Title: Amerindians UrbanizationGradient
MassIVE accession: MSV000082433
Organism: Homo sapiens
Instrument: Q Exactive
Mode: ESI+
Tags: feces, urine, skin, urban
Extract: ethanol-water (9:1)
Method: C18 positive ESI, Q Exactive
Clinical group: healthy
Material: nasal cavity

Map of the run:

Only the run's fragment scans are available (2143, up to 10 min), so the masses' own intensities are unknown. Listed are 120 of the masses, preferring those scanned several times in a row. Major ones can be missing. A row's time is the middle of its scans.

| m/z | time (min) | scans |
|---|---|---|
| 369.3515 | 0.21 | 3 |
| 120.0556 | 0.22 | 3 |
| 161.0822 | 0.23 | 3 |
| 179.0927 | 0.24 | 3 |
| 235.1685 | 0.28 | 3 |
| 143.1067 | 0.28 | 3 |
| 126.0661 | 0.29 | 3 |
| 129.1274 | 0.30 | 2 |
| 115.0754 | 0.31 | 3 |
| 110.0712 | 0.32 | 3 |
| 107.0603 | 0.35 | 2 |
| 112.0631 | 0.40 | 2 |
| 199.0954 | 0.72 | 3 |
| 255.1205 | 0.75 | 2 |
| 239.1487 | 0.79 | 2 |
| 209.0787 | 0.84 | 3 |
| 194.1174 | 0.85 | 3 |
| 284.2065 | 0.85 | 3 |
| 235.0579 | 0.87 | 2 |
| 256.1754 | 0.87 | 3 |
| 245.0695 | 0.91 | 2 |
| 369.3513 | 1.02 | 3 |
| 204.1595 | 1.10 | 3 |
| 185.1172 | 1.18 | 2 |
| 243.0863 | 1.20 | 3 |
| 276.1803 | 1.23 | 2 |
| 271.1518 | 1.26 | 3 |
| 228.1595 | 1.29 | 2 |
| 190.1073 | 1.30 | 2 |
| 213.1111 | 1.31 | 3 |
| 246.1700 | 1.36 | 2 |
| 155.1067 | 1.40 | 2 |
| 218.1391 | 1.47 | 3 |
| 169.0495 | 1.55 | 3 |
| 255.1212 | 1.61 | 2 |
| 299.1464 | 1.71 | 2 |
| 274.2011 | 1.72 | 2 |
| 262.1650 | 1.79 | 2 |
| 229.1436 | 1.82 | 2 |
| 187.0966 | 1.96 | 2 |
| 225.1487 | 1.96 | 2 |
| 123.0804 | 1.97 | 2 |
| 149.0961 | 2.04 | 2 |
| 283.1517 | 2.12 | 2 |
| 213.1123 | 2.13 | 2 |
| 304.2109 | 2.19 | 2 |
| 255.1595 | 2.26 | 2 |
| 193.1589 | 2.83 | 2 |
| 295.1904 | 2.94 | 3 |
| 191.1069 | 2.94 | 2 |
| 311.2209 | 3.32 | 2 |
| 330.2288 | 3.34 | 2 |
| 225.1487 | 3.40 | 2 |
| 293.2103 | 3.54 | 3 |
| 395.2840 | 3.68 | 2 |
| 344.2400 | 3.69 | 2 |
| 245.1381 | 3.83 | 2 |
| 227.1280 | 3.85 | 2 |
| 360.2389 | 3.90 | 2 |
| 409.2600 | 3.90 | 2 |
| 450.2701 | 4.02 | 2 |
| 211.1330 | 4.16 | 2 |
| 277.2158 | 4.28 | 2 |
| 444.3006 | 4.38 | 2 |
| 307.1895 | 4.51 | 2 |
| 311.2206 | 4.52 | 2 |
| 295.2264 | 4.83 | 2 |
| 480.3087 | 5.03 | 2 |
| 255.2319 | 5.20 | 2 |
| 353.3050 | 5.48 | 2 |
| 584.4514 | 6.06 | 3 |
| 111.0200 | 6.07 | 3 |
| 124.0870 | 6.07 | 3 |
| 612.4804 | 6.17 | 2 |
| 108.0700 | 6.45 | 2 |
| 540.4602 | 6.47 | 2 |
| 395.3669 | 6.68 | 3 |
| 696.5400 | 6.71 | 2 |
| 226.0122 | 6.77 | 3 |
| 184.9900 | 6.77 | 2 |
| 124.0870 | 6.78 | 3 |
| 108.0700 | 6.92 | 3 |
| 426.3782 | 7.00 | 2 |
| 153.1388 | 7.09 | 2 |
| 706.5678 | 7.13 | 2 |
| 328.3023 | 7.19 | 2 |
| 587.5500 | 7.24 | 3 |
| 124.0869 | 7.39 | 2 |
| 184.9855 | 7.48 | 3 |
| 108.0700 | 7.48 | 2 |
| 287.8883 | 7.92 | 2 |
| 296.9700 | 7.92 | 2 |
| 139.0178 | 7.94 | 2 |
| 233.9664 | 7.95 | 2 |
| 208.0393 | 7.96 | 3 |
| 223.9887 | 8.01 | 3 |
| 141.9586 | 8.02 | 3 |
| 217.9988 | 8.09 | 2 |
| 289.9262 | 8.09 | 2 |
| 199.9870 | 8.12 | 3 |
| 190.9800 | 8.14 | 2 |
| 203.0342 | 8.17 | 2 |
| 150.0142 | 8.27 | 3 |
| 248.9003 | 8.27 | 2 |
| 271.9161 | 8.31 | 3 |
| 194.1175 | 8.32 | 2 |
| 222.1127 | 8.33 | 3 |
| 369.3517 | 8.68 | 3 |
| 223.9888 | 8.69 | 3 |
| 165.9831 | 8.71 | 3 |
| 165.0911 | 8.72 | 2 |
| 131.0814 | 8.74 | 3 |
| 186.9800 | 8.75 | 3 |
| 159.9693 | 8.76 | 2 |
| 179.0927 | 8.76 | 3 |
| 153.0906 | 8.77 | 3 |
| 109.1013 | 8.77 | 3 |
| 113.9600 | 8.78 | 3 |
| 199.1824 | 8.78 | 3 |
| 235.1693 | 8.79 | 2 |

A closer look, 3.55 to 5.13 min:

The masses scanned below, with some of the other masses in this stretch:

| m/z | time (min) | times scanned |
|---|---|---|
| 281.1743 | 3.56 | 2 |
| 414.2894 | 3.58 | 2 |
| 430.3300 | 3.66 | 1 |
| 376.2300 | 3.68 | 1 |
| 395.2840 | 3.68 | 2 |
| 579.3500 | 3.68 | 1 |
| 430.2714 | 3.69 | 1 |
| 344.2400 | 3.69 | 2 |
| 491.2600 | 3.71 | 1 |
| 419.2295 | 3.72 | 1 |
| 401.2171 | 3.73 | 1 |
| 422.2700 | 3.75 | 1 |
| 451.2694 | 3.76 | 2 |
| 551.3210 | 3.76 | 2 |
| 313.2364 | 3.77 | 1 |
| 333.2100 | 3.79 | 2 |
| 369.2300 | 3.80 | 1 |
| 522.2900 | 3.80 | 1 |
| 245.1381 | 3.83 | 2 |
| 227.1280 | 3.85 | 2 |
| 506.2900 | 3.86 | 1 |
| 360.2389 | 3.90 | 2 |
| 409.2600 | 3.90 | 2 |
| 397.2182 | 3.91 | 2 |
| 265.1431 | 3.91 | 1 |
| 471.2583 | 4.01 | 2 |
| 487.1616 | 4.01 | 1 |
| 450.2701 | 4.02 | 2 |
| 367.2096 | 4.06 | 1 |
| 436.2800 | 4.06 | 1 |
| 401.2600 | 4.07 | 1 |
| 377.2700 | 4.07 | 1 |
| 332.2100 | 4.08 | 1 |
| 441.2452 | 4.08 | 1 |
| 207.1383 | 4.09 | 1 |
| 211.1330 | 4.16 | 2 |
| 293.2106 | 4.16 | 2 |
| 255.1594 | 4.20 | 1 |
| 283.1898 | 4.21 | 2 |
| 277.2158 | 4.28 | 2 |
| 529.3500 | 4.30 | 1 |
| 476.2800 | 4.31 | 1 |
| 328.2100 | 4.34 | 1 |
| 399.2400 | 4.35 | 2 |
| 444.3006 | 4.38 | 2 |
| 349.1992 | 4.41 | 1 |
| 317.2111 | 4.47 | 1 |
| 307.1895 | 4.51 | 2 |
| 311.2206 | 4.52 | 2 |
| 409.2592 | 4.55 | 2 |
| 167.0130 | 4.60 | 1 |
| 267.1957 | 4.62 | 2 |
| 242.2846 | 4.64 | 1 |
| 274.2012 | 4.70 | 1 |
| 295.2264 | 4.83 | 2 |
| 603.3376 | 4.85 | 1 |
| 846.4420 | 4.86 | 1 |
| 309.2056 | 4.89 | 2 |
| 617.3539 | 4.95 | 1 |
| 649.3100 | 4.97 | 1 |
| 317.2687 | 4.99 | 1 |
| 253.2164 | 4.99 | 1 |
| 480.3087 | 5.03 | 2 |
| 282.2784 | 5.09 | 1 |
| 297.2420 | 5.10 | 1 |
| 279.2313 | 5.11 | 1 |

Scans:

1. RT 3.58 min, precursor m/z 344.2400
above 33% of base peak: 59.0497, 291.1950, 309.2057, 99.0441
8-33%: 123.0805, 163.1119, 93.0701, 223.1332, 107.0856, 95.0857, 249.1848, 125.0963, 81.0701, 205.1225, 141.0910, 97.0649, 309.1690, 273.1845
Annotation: By mass alone: 107.0856 C8H11+, 95.0857 C7H11+, 93.0701 C7H9+, 81.0701 C6H9+, 59.0497 C3H7O+.

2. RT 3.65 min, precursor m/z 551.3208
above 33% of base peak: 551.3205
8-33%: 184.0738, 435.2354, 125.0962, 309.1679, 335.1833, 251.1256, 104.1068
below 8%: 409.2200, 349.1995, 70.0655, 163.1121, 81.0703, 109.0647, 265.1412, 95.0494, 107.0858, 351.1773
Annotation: By mass alone: 163.1121 C11H15O+, 107.0858 C8H11+, 104.1068 C5H14NO+, 95.0494 C6H7O+, 81.0703 C6H9+, 70.0655 C4H8N+. Commonly read as 104.1068 (choline), 70.0655 (proline immonium), though other structures fit.

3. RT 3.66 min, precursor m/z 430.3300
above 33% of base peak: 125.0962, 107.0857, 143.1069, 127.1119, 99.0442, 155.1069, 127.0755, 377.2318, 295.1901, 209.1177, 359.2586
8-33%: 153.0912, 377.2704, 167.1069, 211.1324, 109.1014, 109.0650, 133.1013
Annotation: Ranked ion formulas (unconfirmed): C27H44NO3+ 0.23. By mass alone: 109.1014 C8H13+, 107.0857 C8H11+.

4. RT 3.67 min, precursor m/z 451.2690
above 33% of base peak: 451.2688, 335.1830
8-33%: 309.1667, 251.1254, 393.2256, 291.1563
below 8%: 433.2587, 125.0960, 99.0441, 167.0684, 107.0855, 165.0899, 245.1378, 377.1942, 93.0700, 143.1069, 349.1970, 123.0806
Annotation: Tentative composition C25H39O7+. A better scan would help confirm this.

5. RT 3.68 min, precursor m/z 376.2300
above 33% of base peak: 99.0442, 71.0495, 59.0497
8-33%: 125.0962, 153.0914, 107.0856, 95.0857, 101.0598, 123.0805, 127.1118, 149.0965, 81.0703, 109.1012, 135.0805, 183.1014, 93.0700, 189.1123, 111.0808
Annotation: Ranked ion formulas (unconfirmed): C16H35NNaO7+ 0.75; C22H34NO2S+ 0.21. Top candidate: [M+Na]+ of C16H35NO7. Assuming C16H35NNaO7+: assigned product ions: 189.1123 C9H17O4+, 183.1014 C10H15O3+, 153.0914 C9H13O2+, 149.0965 C10H13O+, 135.0805 C9H11O+, 127.1118 C8H15O+, 111.0808 C7H11O+, 109.1012 C8H13+, 107.0856 C8H11+, 101.0598 C5H9O2+, 99.0442 C5H7O2+, 95.0857 C7H11+, 93.0700 C7H9+, 81.0703 C6H9+, 71.0495 C4H7O+, 59.0497 C3H7O+.

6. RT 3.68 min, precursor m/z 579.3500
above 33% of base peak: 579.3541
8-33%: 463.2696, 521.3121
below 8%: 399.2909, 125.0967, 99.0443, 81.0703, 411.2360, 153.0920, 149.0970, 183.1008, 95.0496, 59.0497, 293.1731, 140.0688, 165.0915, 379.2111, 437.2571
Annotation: By mass alone: 153.0920 C9H13O2+, 149.0970 C10H13O+, 99.0443 C5H7O2+, 95.0496 C6H7O+, 81.0703 C6H9+, 59.0497 C3H7O+.

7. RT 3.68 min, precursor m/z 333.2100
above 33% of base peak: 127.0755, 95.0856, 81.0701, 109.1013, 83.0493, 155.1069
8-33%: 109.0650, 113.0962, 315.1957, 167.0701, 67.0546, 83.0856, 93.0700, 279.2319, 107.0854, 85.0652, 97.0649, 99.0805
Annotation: Ranked ion formulas (unconfirmed): C17H33O4S+ 0.86. Top candidate: [M+H]+ of C17H32O4S. Assuming C17H33O4S+: peaks explained: 167.0701 C9H11O3+, 155.1069 C9H15O2+, 127.0755 C7H11O2+, 113.0962 C7H13O+, 109.1013 C8H13+, 109.0650 C7H9O+, 107.0854 C8H11+, 99.0805 C6H11O+, 97.0649 C6H9O+, 95.0856 C7H11+, 93.0700 C7H9+, 85.0652 C5H9O+, 83.0856 C6H11+, 83.0493 C5H7O+, 81.0701 C6H9+, 67.0546 C5H7+.

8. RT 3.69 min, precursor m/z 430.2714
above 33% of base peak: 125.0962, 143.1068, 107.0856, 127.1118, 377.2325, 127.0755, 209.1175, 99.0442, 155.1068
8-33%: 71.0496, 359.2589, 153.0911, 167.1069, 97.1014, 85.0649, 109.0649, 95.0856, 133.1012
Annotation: Ranked ion formulas (unconfirmed): C22H41NO5P+ 0.14. By mass alone: 107.0856 C8H11+, 97.1014 C7H13+, 95.0856 C7H11+, 71.0496 C4H7O+.

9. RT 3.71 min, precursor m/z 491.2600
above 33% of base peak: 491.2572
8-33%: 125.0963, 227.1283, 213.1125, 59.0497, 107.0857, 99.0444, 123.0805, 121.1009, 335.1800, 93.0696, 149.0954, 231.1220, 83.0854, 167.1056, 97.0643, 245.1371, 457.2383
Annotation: By mass alone: 107.0857 C8H11+, 99.0444 C5H7O2+, 93.0696 C7H9+, 83.0854 C6H11+, 59.0497 C3H7O+.

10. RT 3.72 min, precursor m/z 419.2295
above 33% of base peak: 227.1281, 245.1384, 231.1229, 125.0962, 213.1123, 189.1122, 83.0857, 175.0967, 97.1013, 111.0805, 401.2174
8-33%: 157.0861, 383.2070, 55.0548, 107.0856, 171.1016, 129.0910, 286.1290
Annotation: Tentative composition C20H35O9+.
Assigned peaks: 55.0548 = C4H7+ | 83.0857 = C6H11+ | 97.1013 = C7H13+ | 107.0856 = C8H11+ | 111.0805 = C7H11O+ | 129.0910 = C7H13O2+ | 157.0861 = C8H13O3+ | 171.1016 = C9H15O3+ | 175.0967 = C8H15O4+ | 189.1122 = C9H17O4+ | 213.1123 = C11H17O4+ | 227.1281 = C12H19O4+ loss of C8H16O5 | 231.1229 = C11H19O5+ loss of C9H16O4 | 245.1384 = C12H21O5+ loss of C8H14O4 | 383.2070 = C20H31O7+ loss of 2 H2O | 401.2174 = C20H33O8+ loss of H2O

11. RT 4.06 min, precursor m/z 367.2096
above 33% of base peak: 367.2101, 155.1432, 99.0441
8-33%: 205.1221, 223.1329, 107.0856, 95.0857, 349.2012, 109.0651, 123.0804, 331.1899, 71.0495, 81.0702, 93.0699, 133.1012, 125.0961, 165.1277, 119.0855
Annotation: Tentative composition C20H31O6+. A better scan would help confirm this. Confidence 0.84.
Assigned peaks: 71.0495 = C4H7O+ | 81.0702 = C6H9+ | 93.0699 = C7H9+ | 95.0857 = C7H11+ | 99.0441 = C5H7O2+ | 107.0856 = C8H11+ | 109.0651 = C7H9O+ | 119.0855 = C9H11+ | 155.1432 = C10H19O+ | 165.1277 = C11H17O+ | 205.1221 = C13H17O2+ loss of C7H14O4 | 223.1329 = C13H19O3+ loss of C7H12O3 | 331.1899 = C20H27O4+ loss of 2 H2O | 349.2012 = C20H29O5+ loss of H2O | 367.2101 = C20H31O6+ (precursor)

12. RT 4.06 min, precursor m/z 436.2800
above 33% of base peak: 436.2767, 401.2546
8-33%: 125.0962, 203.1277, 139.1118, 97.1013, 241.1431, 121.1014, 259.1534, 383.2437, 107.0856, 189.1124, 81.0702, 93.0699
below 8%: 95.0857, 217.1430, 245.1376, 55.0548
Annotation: By mass alone: 107.0856 C8H11+, 97.1013 C7H13+, 95.0857 C7H11+, 93.0699 C7H9+, 81.0702 C6H9+, 55.0548 C4H7+.

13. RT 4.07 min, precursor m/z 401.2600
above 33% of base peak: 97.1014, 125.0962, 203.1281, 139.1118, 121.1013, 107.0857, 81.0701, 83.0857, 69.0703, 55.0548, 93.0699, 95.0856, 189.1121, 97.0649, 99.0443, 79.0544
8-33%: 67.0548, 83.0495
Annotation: By mass alone: 107.0857 C8H11+, 97.1014 C7H13+, 95.0856 C7H11+, 93.0699 C7H9+, 83.0857 C6H11+, 83.0495 C5H7O+, 81.0701 C6H9+, 79.0544 C6H7+, 69.0703 C5H9+, 67.0548 C5H7+, 55.0548 C4H7+.

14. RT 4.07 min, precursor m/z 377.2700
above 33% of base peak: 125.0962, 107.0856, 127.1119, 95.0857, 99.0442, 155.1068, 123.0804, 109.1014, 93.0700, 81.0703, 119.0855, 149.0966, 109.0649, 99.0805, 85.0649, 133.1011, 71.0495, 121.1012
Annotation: Tentative composition C23H37O4+. Another ion of the same compound would help confirm this. Confidence 0.82.
Assigned peaks: 71.0495 = C4H7O+ | 81.0703 = C6H9+ | 85.0649 = C5H9O+ | 93.0700 = C7H9+ | 95.0857 = C7H11+ | 99.0442 = C5H7O2+ | 99.0805 = C6H11O+ | 107.0856 = C8H11+ | 109.0649 = C7H9O+ | 109.1014 = C8H13+ | 119.0855 = C9H11+ | 127.1119 = C8H15O+ | 149.0966 = C10H13O+ | 155.1068 = C9H15O2+

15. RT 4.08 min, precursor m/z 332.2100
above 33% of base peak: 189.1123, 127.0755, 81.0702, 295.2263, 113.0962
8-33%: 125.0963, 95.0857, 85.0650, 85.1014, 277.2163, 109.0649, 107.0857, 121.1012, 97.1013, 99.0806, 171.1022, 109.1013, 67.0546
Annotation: By mass alone: 109.1013 C8H13+, 107.0857 C8H11+, 97.1013 C7H13+, 95.0857 C7H11+, 85.1014 C6H13+, 85.0650 C5H9O+, 81.0702 C6H9+, 67.0546 C5H7+.

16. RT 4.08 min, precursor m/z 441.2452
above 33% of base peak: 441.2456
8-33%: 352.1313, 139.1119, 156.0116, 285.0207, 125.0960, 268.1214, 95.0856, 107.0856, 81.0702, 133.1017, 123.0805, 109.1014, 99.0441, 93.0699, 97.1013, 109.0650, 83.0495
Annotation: Tentative composition C21H38NaO8+. Another ion of the same compound would help confirm this. Confidence 0.71.
Assigned peaks: 81.0702 = C6H9+ | 83.0495 = C5H7O+ | 93.0699 = C7H9+ | 95.0856 = C7H11+ | 97.1013 = C7H13+ | 99.0441 = C5H7O2+ | 107.0856 = C8H11+ | 109.0650 = C7H9O+ | 109.1014 = C8H13+ | 139.1119 = C9H15O+ | 441.2456 = C21H38NaO8+ (precursor)

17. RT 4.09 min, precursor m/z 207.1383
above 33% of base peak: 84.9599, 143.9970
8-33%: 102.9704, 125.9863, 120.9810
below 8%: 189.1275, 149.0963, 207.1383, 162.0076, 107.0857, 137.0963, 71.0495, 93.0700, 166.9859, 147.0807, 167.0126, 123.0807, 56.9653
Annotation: Composition C13H19O2+; not identified further. A better scan would help confirm this. Much of the strong signal is not assigned to this ion.

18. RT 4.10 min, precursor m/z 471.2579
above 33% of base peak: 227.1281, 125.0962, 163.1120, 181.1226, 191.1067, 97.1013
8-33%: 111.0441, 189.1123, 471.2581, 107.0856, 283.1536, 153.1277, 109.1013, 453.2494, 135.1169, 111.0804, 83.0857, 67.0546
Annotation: Tentative composition C24H39O9+. Confidence 0.88.
Assigned peaks: 67.0546 = C5H7+ | 83.0857 = C6H11+ | 97.1013 = C7H13+ | 107.0856 = C8H11+ | 109.1013 = C8H13+ | 111.0441 = C6H7O2+ | 111.0804 = C7H11O+ | 135.1169 = C10H15+ | 153.1277 = C10H17O+ | 163.1120 = C11H15O+ | 181.1226 = C11H17O2+ | 189.1123 = C9H17O4+ | 191.1067 = C12H15O2+ | 227.1281 = C12H19O4+ | 283.1536 = C15H23O5+ loss of C9H16O4 | 453.2494 = C24H37O8+ loss of H2O | 471.2581 = C24H39O9+ (precursor)

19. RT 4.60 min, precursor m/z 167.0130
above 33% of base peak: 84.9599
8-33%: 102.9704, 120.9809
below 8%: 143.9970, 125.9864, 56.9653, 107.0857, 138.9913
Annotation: Reads as inorganic or metal-containing ion. Confidence 0.80.

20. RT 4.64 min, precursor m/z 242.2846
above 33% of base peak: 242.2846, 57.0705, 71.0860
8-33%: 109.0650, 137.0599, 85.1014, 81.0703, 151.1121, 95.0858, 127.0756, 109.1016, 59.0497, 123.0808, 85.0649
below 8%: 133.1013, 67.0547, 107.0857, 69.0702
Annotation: Composition C16H36N+; not identified further.

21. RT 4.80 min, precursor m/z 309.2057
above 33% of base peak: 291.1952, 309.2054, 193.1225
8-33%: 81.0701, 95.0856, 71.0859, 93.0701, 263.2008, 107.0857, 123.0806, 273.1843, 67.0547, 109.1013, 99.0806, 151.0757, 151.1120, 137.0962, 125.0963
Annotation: Tentatively the lipid FA 18:4;O2 (C18H28O4, [M+H]+). Confidence 0.58.
Assigned peaks: 67.0547 = C5H7+ | 71.0859 = C5H11+ | 81.0701 = C6H9+ | 93.0701 = C7H9+ | 95.0856 = C7H11+ | 99.0806 = C6H11O+ | 107.0857 = C8H11+ | 109.1013 = C8H13+ | 137.0962 = C9H13O+ loss of C9H16O3 | 151.0757 = C9H11O2+ loss of C9H18O2 | 151.1120 = C10H15O+ loss of C8H14O3 | 193.1225 = C12H17O2+ loss of C6H12O2 | 263.2008 = C17H27O2+ loss of CH2O2 | 273.1843 = C18H25O2+ loss of 2 H2O | 291.1952 = C18H27O3+ loss of H2O | 309.2054 = C18H29O4+ (precursor)

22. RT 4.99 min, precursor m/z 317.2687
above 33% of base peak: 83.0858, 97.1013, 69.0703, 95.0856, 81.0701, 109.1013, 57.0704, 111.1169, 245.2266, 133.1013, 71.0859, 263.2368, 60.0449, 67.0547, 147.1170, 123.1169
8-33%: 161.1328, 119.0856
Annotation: [M+H]+ of C18H36O4; probably 9,10-Dihydroxystearic acid, CCCCCCCCC(O)C(O)CCCCCCCC(=O)O or a near isomer. Confidence 0.83.
Assigned peaks: 57.0704 = C4H9+ | 67.0547 = C5H7+ | 69.0703 = C5H9+ | 71.0859 = C5H11+ | 81.0701 = C6H9+ | 83.0858 = C6H11+ | 95.0856 = C7H11+ | 97.1013 = C7H13+ | 109.1013 = C8H13+ | 111.1169 = C8H15+ | 119.0856 = C9H11+ | 123.1169 = C9H15+ | 147.1170 = C11H15+ | 161.1328 = C12H17+ | 245.2266 = C18H29+ | 263.2368 = C18H31O+ loss of 3 H2O

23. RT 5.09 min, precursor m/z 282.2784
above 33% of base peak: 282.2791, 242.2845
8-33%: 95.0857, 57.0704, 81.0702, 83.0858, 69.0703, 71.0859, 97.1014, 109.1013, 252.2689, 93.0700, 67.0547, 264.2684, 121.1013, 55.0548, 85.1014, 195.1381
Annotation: Tentative composition C18H36NO+. Confidence 0.81.
Assigned peaks: 55.0548 = C4H7+ | 57.0704 = C4H9+ | 67.0547 = C5H7+ | 69.0703 = C5H9+ | 71.0859 = C5H11+ | 81.0702 = C6H9+ | 83.0858 = C6H11+ loss of C12H25NO | 85.1014 = C6H13+ loss of C12H23NO | 93.0700 = C7H9+ | 95.0857 = C7H11+ loss of C11H25NO | 97.1014 = C7H13+ loss of C11H23NO | 109.1013 = C8H13+ loss of C10H23NO | 252.2689 = C17H34N+ loss of CH2O | 264.2684 = C18H34N+ loss of H2O | 282.2791 = C18H36NO+ (precursor)

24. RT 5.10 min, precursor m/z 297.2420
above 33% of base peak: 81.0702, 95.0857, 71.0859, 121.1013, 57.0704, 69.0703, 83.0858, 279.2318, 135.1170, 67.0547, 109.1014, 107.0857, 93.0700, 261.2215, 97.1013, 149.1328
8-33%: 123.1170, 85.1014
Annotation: Tentatively the lipid FA 18:1;O2 (C18H34O4, [M+H-H2O]+). Confidence 0.53.
Assigned peaks: 57.0704 = C4H9+ | 67.0547 = C5H7+ | 69.0703 = C5H9+ | 71.0859 = C5H11+ | 81.0702 = C6H9+ | 83.0858 = C6H11+ | 85.1014 = C6H13+ | 93.0700 = C7H9+ | 95.0857 = C7H11+ | 97.1013 = C7H13+ | 107.0857 = C8H11+ loss of C10H22O3 | 109.1014 = C8H13+ loss of C10H20O3 | 123.1170 = C9H15+ loss of C9H18O3 | 135.1170 = C10H15+ loss of C8H18O3 | 149.1328 = C11H17+ loss of C7H16O3 | 261.2215 = C18H29O+ loss of 2 H2O | 279.2318 = C18H31O2+ loss of H2O

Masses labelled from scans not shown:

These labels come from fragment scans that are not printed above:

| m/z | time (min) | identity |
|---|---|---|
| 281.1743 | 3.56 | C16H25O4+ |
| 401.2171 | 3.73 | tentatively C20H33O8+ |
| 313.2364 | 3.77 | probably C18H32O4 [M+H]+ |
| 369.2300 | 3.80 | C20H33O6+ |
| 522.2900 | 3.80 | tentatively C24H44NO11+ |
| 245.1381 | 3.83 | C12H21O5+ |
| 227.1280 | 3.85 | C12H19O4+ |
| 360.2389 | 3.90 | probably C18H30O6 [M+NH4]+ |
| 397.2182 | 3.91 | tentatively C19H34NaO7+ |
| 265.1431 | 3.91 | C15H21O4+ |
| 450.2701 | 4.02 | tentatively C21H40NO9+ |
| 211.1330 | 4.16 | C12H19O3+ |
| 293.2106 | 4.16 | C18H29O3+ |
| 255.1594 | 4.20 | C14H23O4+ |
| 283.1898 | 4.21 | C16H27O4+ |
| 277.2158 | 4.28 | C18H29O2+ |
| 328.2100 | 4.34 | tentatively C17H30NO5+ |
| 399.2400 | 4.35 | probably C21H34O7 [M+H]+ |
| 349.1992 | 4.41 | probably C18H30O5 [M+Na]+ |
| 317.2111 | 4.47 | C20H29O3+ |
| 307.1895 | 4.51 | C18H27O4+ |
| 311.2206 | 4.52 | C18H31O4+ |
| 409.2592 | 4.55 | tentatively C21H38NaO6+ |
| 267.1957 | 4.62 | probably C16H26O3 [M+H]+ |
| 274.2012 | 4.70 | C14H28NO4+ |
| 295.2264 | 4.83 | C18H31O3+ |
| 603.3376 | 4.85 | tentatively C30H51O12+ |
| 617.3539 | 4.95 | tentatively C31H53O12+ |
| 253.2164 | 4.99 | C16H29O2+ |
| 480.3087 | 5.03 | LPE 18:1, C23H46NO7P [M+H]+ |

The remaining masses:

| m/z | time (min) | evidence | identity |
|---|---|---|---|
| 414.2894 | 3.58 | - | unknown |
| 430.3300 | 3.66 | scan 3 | unknown |
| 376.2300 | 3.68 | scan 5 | unknown |
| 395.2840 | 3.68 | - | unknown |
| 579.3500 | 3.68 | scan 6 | unknown |
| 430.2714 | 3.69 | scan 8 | unknown |
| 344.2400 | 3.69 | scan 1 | unknown |
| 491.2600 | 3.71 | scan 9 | unknown |
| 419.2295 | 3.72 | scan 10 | tentatively C20H35O9+ |
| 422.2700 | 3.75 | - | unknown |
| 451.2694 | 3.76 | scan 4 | tentatively C25H39O7+ |
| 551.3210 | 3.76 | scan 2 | unknown |
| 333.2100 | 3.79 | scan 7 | unknown |
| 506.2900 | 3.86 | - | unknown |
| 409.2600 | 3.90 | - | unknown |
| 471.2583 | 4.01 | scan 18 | tentatively C24H39O9+ |
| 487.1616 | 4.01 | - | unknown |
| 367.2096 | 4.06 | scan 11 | tentatively C20H31O6+ |
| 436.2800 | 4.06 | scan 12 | unknown |
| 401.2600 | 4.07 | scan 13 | unknown |
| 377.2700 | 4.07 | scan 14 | tentatively C23H37O4+ |
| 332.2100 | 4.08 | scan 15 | unknown |
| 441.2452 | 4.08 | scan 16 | tentatively C21H38NaO8+ |
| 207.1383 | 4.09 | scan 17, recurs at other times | probably C13H19O2+ (the spectrum may be mixed) (perhaps background, or a peak's tail) |
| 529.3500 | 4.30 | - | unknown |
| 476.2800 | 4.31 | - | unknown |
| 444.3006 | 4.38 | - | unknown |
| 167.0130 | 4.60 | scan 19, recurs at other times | probably an inorganic or metal-containing ion (perhaps background, or a peak's tail) |
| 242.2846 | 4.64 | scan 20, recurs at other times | probably C16H36N+ (perhaps background, or a peak's tail) |
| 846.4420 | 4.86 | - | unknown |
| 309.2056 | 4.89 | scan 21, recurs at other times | tentatively FA 18:4;O2, C18H28O4 [M+H]+ (perhaps background, or a peak's tail) |
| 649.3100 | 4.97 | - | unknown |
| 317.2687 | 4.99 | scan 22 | likely 9,10-Dihydroxystearic acid or an isomer, C18H36O4 [M+H]+ |
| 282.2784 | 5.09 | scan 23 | tentatively C18H36NO+ |
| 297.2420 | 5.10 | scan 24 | tentatively FA 18:1;O2, C18H34O4 [M+H-H2O]+ |
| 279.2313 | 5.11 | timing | probably [M+H-2H2O]+ of the molecule that gives 297.2420 (tentatively FA 18:1;O2) |

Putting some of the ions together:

- At 5.10 min, 2 masses probably come from one molecule, tentatively FA 18:1;O2 (C18H34O4): 297.2420 [M+H-H2O]+ and 279.2313 [M+H-2H2O]+.